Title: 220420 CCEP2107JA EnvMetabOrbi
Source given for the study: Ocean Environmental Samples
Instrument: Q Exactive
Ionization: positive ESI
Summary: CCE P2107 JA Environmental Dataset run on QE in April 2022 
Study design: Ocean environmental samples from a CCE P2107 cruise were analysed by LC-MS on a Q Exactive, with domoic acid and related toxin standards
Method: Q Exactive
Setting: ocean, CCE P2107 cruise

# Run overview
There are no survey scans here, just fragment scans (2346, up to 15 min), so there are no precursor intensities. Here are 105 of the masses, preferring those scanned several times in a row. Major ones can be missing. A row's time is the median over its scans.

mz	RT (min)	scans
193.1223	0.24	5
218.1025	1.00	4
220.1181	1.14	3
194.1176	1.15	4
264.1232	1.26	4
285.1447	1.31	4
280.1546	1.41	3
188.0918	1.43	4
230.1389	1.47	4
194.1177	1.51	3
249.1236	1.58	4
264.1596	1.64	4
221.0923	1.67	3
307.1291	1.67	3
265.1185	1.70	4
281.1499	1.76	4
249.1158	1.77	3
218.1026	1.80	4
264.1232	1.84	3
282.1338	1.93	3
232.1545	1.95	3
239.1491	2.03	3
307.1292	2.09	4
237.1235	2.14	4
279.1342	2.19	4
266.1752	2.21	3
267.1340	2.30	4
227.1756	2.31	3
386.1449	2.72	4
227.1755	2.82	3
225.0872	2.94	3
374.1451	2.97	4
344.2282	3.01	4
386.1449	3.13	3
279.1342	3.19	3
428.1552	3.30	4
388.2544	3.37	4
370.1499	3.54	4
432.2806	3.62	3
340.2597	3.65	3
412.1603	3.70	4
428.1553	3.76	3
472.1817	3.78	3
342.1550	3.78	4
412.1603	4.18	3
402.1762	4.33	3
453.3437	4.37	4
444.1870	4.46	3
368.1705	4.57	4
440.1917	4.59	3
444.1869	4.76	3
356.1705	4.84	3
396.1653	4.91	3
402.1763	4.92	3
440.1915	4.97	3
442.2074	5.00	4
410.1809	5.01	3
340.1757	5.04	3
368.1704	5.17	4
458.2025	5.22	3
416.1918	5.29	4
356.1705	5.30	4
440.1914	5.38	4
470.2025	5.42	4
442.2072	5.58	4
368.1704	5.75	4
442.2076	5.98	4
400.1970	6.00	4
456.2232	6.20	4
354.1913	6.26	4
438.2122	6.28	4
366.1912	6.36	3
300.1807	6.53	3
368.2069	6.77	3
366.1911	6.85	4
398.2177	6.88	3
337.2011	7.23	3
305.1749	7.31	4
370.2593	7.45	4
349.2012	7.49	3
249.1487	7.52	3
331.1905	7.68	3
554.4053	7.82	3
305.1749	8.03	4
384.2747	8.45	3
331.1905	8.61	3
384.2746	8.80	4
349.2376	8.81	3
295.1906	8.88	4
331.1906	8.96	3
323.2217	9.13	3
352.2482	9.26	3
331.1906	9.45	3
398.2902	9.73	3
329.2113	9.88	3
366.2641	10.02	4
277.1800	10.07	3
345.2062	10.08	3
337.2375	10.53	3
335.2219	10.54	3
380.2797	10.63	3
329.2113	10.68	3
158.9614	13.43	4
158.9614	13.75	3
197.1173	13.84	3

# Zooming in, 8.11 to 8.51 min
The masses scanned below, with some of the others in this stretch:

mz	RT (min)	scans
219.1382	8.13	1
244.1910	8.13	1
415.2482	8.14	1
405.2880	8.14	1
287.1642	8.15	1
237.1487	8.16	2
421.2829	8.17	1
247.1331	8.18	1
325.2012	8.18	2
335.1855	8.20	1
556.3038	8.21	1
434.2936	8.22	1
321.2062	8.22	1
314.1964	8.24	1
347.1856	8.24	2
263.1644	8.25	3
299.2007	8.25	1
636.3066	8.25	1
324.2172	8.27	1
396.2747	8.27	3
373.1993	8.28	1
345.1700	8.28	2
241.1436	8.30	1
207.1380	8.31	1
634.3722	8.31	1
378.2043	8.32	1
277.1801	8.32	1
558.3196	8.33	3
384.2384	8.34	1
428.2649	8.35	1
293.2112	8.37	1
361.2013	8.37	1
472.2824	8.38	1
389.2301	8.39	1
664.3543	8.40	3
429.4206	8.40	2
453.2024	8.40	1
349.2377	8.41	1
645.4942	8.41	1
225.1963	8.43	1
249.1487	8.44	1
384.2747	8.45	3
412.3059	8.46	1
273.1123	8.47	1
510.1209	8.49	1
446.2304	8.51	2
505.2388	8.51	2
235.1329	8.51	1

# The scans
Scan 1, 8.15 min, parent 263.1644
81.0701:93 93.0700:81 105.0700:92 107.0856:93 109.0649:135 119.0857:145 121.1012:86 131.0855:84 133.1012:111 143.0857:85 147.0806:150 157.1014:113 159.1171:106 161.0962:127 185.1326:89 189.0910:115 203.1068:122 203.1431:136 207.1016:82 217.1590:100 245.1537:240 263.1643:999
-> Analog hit: artemisinin | CC1CCC2C(C)C(=O)OC3OC4(C)CCC1C32OO4 | [M+H-H2O]+ | delta -1.9793 | +CH2 -O. Ion formula C16H23O3+. The scaffold is a hypothesis.
Annotated peaks:
81.0701: C6H9+
93.0700: C7H9+
105.0700: C8H9+
107.0856: C8H11+
109.0649: C7H9O+
119.0857: C9H11+
143.0857: C11H11+
147.0806: C10H11O+
157.1014: C12H13+
159.1171: C12H15+
161.0962: C11H13O+
185.1326: C14H17+
189.0910: C12H13O2+
203.1431: C14H19O+
207.1016: C12H15O3+
217.1590: C15H21O+
245.1537: C16H21O2+
263.1643: C16H23O3+ precursor

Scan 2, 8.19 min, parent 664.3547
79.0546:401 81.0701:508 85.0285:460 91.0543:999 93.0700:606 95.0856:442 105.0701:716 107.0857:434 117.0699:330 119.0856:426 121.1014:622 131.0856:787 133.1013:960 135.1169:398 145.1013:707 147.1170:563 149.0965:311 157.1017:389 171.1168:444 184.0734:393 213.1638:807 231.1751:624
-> Candidate ion formulas, none certain: C31H54NO14+, score 0.83. Under C31H54NO14+: assigned product ions: 231.1751 C16H23O+, 213.1638 C16H21+, 171.1168 C13H15+, 157.1017 C12H13+, 149.0965 C10H13O+, 147.1170 C11H15+, 135.1169 C10H15+, 119.0856 C9H11+, 117.0699 C9H9+, 107.0857 C8H11+, 105.0701 C8H9+, 95.0856 C7H11+, 93.0700 C7H9+, 91.0543 C7H7+, 85.0285 C4H5O2+, 81.0701 C6H9+, 79.0546 C6H7+.

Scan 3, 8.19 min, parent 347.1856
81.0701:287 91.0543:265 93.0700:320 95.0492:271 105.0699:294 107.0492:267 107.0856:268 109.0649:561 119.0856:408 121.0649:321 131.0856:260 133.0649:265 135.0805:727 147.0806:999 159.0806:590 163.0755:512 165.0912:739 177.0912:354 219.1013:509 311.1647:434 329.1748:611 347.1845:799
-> The ion is C20H27O5+. Confidence 1.00.
Annotated peaks:
81.0701: C6H9+
91.0543: C7H7+
93.0700: C7H9+
95.0492: C6H7O+
105.0699: C8H9+
107.0492: C7H7O+
107.0856: C8H11+
109.0649: C7H9O+
119.0856: C9H11+
121.0649: C8H9O+
133.0649: C9H9O+
147.0806: C10H11O+
159.0806: C11H11O+
163.0755: C10H11O2+
165.0912: C10H13O2+
177.0912: C11H13O2+
219.1013: C13H15O3+
311.1647: C20H23O3+
329.1748: C20H25O4+
347.1845: C20H27O5+ precursor

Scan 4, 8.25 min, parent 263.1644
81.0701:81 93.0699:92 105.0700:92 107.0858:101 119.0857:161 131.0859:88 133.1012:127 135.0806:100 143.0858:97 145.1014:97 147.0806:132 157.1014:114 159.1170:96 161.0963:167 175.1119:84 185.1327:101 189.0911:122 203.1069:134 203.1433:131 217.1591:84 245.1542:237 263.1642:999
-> The ion is C16H23O3+. Confidence 1.00.
Annotated peaks:
81.0701: C6H9+
93.0699: C7H9+
105.0700: C8H9+
107.0858: C8H11+
119.0857: C9H11+
143.0858: C11H11+
147.0806: C10H11O+
157.1014: C12H13+
159.1170: C12H15+
161.0963: C11H13O+
175.1119: C12H15O+
185.1327: C14H17+
189.0911: C12H13O2+
203.1069: C13H15O2+
203.1433: C14H19O+
217.1591: C15H21O+
245.1542: C16H21O2+
263.1642: C16H23O3+ precursor

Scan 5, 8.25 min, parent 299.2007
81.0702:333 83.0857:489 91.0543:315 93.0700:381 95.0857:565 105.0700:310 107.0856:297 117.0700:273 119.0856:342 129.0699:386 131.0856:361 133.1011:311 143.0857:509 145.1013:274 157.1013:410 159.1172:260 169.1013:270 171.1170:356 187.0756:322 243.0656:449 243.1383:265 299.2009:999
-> The ion is C20H27O2+. Confidence 1.00.
Annotated peaks:
81.0702: C6H9+
83.0857: C6H11+
91.0543: C7H7+
93.0700: C7H9+
95.0857: C7H11+
105.0700: C8H9+
107.0856: C8H11+
117.0700: C9H9+
119.0856: C9H11+
129.0699: C10H9+
143.0857: C11H11+
157.1013: C12H13+
159.1172: C12H15+
169.1013: C13H13+
171.1170: C13H15+
187.0756: C12H11O2+
243.1383: C16H19O2+
299.2009: C20H27O2+ precursor

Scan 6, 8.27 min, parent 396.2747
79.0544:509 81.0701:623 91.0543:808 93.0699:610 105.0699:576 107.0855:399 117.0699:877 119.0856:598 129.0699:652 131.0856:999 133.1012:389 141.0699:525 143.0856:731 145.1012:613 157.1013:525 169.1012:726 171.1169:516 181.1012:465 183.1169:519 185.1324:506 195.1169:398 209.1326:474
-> The ion is C22H38NO5+. Confidence 1.00.
Annotated peaks:
79.0544: C6H7+
81.0701: C6H9+
91.0543: C7H7+
93.0699: C7H9+
105.0699: C8H9+
107.0855: C8H11+
117.0699: C9H9+
119.0856: C9H11+
129.0699: C10H9+
141.0699: C11H9+
143.0856: C11H11+
157.1013: C12H13+
169.1012: C13H13+
171.1169: C13H15+
181.1012: C14H13+
183.1169: C14H15+
185.1324: C14H17+
195.1169: C15H15+
209.1326: C16H17+

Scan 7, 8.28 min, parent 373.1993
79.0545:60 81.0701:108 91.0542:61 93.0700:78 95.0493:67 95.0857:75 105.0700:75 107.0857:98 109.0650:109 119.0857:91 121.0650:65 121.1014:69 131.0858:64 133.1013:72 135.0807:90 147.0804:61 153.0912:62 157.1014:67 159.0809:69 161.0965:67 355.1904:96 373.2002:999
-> Best ion formula, uncertain: C20H30NaO5+. Another ion of the same compound would help confirm this. Confidence 0.66.
Annotated peaks:
79.0545: C6H7+
81.0701: C6H9+
91.0542: C7H7+
93.0700: C7H9+
95.0493: C6H7O+
95.0857: C7H11+
105.0700: C8H9+
107.0857: C8H11+
109.0650: C7H9O+
119.0857: C9H11+
121.0650: C8H9O+
147.0804: C10H11O+
153.0912: C9H13O2+
157.1014: C12H13+
159.0809: C11H11O+
161.0965: C11H13O+
373.2002: C20H30NaO5+ precursor

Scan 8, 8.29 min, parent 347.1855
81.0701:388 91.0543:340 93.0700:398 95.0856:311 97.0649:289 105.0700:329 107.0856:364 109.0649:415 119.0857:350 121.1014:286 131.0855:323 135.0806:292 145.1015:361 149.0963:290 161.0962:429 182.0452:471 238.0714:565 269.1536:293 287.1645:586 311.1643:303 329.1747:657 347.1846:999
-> The ion is C20H27O5+. Confidence 1.00.
Annotated peaks:
81.0701: C6H9+
91.0543: C7H7+
93.0700: C7H9+
95.0856: C7H11+
97.0649: C6H9O+
105.0700: C8H9+
107.0856: C8H11+
109.0649: C7H9O+
119.0857: C9H11+
149.0963: C10H13O+
161.0962: C11H13O+
269.1536: C18H21O2+
287.1645: C18H23O3+
311.1643: C20H23O3+
329.1747: C20H25O4+
347.1846: C20H27O5+ precursor

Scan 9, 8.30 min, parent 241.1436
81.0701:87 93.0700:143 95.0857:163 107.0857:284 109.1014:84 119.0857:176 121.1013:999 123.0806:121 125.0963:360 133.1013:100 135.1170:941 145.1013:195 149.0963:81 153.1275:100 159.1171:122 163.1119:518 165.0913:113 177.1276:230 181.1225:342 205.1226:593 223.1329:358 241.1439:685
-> Ion C13H21O4+, likely [M+H]+ of C13H20O4; structure open. Confidence 0.96.
Annotated peaks:
81.0701: C6H9+
93.0700: C7H9+
95.0857: C7H11+
107.0857: C8H11+
109.1014: C8H13+
119.0857: C9H11+
123.0806: C8H11O+
125.0963: C8H13O+
135.1170: C10H15+
149.0963: C10H13O+
153.1275: C10H17O+
159.1171: C12H15+
163.1119: C11H15O+
165.0913: C10H13O2+
177.1276: C12H17O+
181.1225: C11H17O2+
205.1226: C13H17O2+
223.1329: C13H19O3+
241.1439: C13H21O4+ precursor

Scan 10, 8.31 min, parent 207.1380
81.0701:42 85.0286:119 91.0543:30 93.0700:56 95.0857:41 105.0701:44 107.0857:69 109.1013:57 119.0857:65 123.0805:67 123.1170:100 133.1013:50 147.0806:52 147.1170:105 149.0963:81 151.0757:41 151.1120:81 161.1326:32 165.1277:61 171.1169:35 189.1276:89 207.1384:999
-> The ion is C13H19O2+. Confidence 1.00.
Annotated peaks:
81.0701: C6H9+
85.0286: C4H5O2+
91.0543: C7H7+
93.0700: C7H9+
95.0857: C7H11+
105.0701: C8H9+
107.0857: C8H11+
109.1013: C8H13+
119.0857: C9H11+
123.0805: C8H11O+
123.1170: C9H15+
147.0806: C10H11O+
147.1170: C11H15+
149.0963: C10H13O+
151.0757: C9H11O2+
151.1120: C10H15O+
161.1326: C12H17+
165.1277: C11H17O+
171.1169: C13H15+
189.1276: C13H17O+
207.1384: C13H19O2+ precursor

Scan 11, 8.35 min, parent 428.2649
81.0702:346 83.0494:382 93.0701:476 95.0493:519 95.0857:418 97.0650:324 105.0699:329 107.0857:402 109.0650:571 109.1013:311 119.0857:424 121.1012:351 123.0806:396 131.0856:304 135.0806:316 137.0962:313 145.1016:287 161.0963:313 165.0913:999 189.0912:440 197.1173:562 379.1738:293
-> Ion C22H38NO7+, likely [M+NH4]+ of C22H34O7; structure open. Confidence 0.97.
Annotated peaks:
81.0702: C6H9+
83.0494: C5H7O+
93.0701: C7H9+
95.0493: C6H7O+
95.0857: C7H11+
97.0650: C6H9O+
105.0699: C8H9+
107.0857: C8H11+
109.0650: C7H9O+
109.1013: C8H13+
119.0857: C9H11+
123.0806: C8H11O+
137.0962: C9H13O+
161.0963: C11H13O+
165.0913: C10H13O2+
189.0912: C12H13O2+
197.1173: C11H17O3+

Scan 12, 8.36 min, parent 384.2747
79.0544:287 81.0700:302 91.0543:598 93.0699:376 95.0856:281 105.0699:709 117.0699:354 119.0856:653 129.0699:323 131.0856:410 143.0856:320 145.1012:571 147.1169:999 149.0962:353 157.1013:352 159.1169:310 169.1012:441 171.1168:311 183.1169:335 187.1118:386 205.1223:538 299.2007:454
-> Ion C21H38NO5+, likely [M+NH4]+ of C21H34O5; structure open. Confidence 0.95.
Annotated peaks:
79.0544: C6H7+
81.0700: C6H9+
91.0543: C7H7+
93.0699: C7H9+
95.0856: C7H11+
105.0699: C8H9+
117.0699: C9H9+
119.0856: C9H11+
129.0699: C10H9+
143.0856: C11H11+
147.1169: C11H15+
149.0962: C10H13O+
157.1013: C12H13+
159.1169: C12H15+
169.1012: C13H13+
171.1168: C13H15+
183.1169: C14H15+
187.1118: C13H15O+
205.1223: C13H17O2+
299.2007: C20H27O2+

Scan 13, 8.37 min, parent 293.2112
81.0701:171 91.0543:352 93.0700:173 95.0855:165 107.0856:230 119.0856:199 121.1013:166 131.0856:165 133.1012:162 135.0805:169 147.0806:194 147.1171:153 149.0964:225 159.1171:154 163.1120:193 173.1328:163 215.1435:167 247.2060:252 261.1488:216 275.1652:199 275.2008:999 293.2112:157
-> The ion is C18H29O3+. Confidence 1.00.
Annotated peaks:
81.0701: C6H9+
91.0543: C7H7+
93.0700: C7H9+
95.0855: C7H11+
107.0856: C8H11+
119.0856: C9H11+
147.0806: C10H11O+
147.1171: C11H15+
149.0964: C10H13O+
159.1171: C12H15+
163.1120: C11H15O+
173.1328: C13H17+
215.1435: C15H19O+
247.2060: C17H27O+
275.2008: C18H27O2+
293.2112: C18H29O3+ precursor

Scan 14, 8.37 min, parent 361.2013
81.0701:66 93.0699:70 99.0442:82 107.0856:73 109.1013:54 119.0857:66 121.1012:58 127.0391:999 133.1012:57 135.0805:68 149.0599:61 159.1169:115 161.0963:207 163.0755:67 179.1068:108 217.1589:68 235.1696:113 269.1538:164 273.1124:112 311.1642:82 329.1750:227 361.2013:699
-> The ion is C21H29O5+. Confidence 1.00.
Annotated peaks:
81.0701: C6H9+
93.0699: C7H9+
99.0442: C5H7O2+
107.0856: C8H11+
109.1013: C8H13+
119.0857: C9H11+
127.0391: C6H7O3+
149.0599: C9H9O2+
159.1169: C12H15+
161.0963: C11H13O+
163.0755: C10H11O2+
179.1068: C11H15O2+
217.1589: C15H21O+
235.1696: C15H23O2+
269.1538: C18H21O2+
273.1124: C16H17O4+
311.1642: C20H23O3+
329.1750: C20H25O4+
361.2013: C21H29O5+ precursor

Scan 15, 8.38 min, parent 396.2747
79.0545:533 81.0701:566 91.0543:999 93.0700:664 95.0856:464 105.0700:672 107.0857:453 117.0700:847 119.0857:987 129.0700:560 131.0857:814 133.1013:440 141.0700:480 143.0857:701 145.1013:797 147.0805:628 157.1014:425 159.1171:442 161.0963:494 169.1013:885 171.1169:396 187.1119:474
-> The ion is C22H38NO5+. Confidence 1.00.
Annotated peaks:
79.0545: C6H7+
81.0701: C6H9+
91.0543: C7H7+
93.0700: C7H9+
95.0856: C7H11+
105.0700: C8H9+
107.0857: C8H11+
117.0700: C9H9+
119.0857: C9H11+
129.0700: C10H9+
141.0700: C11H9+
143.0857: C11H11+
147.0805: C10H11O+
157.1014: C12H13+
159.1171: C12H15+
161.0963: C11H13O+
169.1013: C13H13+
171.1169: C13H15+
187.1119: C13H15O+

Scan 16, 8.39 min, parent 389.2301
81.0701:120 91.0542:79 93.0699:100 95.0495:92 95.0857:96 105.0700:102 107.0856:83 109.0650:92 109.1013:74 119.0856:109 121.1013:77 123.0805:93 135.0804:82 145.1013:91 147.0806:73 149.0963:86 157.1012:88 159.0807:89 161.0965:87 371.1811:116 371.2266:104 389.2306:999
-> Appears at about the same time as scan 12, and the two masses fit one molecule, C21H34O5, as [M+NH4]+ there and [M+Na]+ here. So this ion is probably C21H34NaO5+.
Annotated peaks:
81.0701: C6H9+
91.0542: C7H7+
93.0699: C7H9+
95.0495: C6H7O+
95.0857: C7H11+
105.0700: C8H9+
107.0856: C8H11+
109.0650: C7H9O+
109.1013: C8H13+
119.0856: C9H11+
123.0805: C8H11O+
147.0806: C10H11O+
149.0963: C10H13O+
157.1012: C12H13+
159.0807: C11H11O+
161.0965: C11H13O+
389.2306: C21H34NaO5+ precursor

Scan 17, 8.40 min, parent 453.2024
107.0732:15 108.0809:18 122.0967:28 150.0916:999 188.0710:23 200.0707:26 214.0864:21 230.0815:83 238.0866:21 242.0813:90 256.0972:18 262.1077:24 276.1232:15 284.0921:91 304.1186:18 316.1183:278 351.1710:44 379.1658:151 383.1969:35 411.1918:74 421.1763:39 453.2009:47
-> Ion C25H29N2O6+, likely [M+H]+ of C25H28N2O6; structure open. Confidence 0.70.
Annotated peaks:
150.0916: C9H12NO+
230.0815: C13H12NO3+
242.0813: C14H12NO3+
284.0921: C16H14NO4+
316.1183: C17H18NO5+
351.1710: C21H23N2O3+
379.1658: C22H23N2O4+
411.1918: C23H27N2O5+
453.2009: C25H29N2O6+ precursor

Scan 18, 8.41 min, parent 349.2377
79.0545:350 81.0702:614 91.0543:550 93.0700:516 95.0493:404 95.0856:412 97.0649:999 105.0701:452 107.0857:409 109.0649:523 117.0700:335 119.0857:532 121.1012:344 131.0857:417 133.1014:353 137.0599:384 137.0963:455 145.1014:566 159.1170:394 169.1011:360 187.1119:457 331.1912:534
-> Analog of Corticosterone (CC12CCC(=O)C=C1CCC1C2C(O)CC2(C)C(C(=O)CO)CCC12); mass difference +2.0157, +H2. That gives C21H32O4 ([M+H]+). Treat the relationship as a lead only.
Annotated peaks:
79.0545: C6H7+
81.0702: C6H9+
91.0543: C7H7+
93.0700: C7H9+
95.0856: C7H11+
97.0649: C6H9O+
105.0701: C8H9+
107.0857: C8H11+
109.0649: C7H9O+
117.0700: C9H9+
119.0857: C9H11+
137.0963: C9H13O+
159.1170: C12H15+
169.1011: C13H13+
187.1119: C13H15O+

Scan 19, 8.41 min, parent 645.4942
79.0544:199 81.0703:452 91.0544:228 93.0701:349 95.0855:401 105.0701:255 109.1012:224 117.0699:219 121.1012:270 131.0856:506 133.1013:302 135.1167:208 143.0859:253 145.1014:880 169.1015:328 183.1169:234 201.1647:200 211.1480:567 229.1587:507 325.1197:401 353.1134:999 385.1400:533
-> Low-mass fragments fit 169.1015 C13H13+, 143.0859 C11H11+, 135.1167 C10H15+, 117.0699 C9H9+, 109.1012 C8H13+, 105.0701 C8H9+, 95.0855 C7H11+, 93.0701 C7H9+, 91.0544 C7H7+, 81.0703 C6H9+, 79.0544 C6H7+. Possible markers: 91.0544 (benzyl or tropylium).

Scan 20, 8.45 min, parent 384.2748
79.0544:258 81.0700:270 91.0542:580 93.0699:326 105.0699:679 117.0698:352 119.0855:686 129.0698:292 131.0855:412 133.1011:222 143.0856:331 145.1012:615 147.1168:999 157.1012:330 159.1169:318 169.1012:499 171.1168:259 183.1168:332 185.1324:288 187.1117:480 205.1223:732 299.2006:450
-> The ion is C21H38NO5+. Confidence 1.00.
Annotated peaks:
79.0544: C6H7+
81.0700: C6H9+
91.0542: C7H7+
93.0699: C7H9+
105.0699: C8H9+
117.0698: C9H9+
119.0855: C9H11+
129.0698: C10H9+
143.0856: C11H11+
147.1168: C11H15+
157.1012: C12H13+
159.1169: C12H15+
169.1012: C13H13+
171.1168: C13H15+
183.1168: C14H15+
185.1324: C14H17+
187.1117: C13H15O+
205.1223: C13H17O2+
299.2006: C20H27O2+

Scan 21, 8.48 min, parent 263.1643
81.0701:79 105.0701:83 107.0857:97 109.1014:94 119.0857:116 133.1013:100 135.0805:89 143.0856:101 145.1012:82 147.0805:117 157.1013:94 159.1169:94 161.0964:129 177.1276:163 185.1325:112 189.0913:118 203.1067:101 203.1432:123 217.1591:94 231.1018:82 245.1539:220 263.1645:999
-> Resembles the [M+H]+ spectrum of parthenolide (C=C1C(=O)OC2C1CCC(C)=CCCC1(C)OC21, m/z 249.1485); the precursor differs by +CH2. Ion C16H23O3+, neutral C16H22O3. The formula is firmer than the structure.
Annotated peaks:
81.0701: C6H9+
105.0701: C8H9+
107.0857: C8H11+
109.1014: C8H13+
119.0857: C9H11+
143.0856: C11H11+
147.0805: C10H11O+
157.1013: C12H13+
159.1169: C12H15+
161.0964: C11H13O+
185.1325: C14H17+
189.0913: C12H13O2+
203.1067: C13H15O2+
203.1432: C14H19O+
217.1591: C15H21O+
245.1539: C16H21O2+
263.1645: C16H23O3+ precursor

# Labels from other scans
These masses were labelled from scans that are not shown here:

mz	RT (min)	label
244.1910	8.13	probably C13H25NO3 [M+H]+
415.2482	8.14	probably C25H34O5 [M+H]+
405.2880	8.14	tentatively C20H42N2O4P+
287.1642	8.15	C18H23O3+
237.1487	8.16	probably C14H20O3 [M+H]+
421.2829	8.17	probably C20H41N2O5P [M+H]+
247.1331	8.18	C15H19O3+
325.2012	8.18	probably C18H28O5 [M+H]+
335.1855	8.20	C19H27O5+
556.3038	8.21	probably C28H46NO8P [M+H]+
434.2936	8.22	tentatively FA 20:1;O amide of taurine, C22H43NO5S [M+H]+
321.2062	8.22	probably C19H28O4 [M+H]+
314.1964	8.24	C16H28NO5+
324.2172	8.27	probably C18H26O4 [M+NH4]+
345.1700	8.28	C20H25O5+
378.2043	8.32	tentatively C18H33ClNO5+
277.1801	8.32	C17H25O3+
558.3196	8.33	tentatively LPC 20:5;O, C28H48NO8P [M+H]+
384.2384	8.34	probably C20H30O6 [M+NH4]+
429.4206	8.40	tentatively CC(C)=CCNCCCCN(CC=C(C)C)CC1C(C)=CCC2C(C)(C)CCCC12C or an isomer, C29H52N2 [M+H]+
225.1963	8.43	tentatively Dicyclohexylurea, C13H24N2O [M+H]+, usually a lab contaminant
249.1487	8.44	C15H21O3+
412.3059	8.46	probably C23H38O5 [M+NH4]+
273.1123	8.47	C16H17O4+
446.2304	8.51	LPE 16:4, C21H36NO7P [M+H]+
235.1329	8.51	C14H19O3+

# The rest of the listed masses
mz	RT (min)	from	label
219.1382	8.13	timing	probably [M+H-H2O]+ of the molecule that gives 237.1487 (C14H20O3)
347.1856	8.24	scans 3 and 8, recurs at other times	C20H27O5+ (perhaps background, or a peak's tail)
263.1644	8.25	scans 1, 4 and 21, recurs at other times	probably C16H22O3 [M+H]+ (perhaps background, or a peak's tail)
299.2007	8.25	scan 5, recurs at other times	C20H27O2+ (perhaps background, or a peak's tail)
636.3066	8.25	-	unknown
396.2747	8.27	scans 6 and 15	C22H38NO5+
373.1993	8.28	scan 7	tentatively C20H30NaO5+
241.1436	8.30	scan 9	probably C13H20O4 [M+H]+
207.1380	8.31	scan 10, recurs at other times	C13H19O2+ (perhaps background, or a peak's tail)
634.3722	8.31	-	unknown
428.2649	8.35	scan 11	probably C22H34O7 [M+NH4]+
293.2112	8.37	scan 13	C18H29O3+
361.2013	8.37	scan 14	C21H29O5+
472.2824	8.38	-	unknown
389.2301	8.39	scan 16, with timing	probably [M+Na]+ of the molecule that gives 384.2747 (C21H34O5)
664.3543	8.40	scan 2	unknown
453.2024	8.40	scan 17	probably C25H28N2O6 [M+H]+
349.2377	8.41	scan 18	probably C21H32O4 [M+H]+
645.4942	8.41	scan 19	unknown
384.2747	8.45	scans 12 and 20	probably C21H34O5 [M+NH4]+
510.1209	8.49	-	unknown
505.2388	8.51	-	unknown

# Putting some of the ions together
- At 8.16 min, 2 masses probably come from one molecule, C14H20O3: 237.1487 [M+H]+ and 219.1382 [M+H-H2O]+.
- At 8.45 min, 2 masses probably come from one molecule, C21H34O5: 384.2747 [M+NH4]+ and 389.2301 [M+Na]+.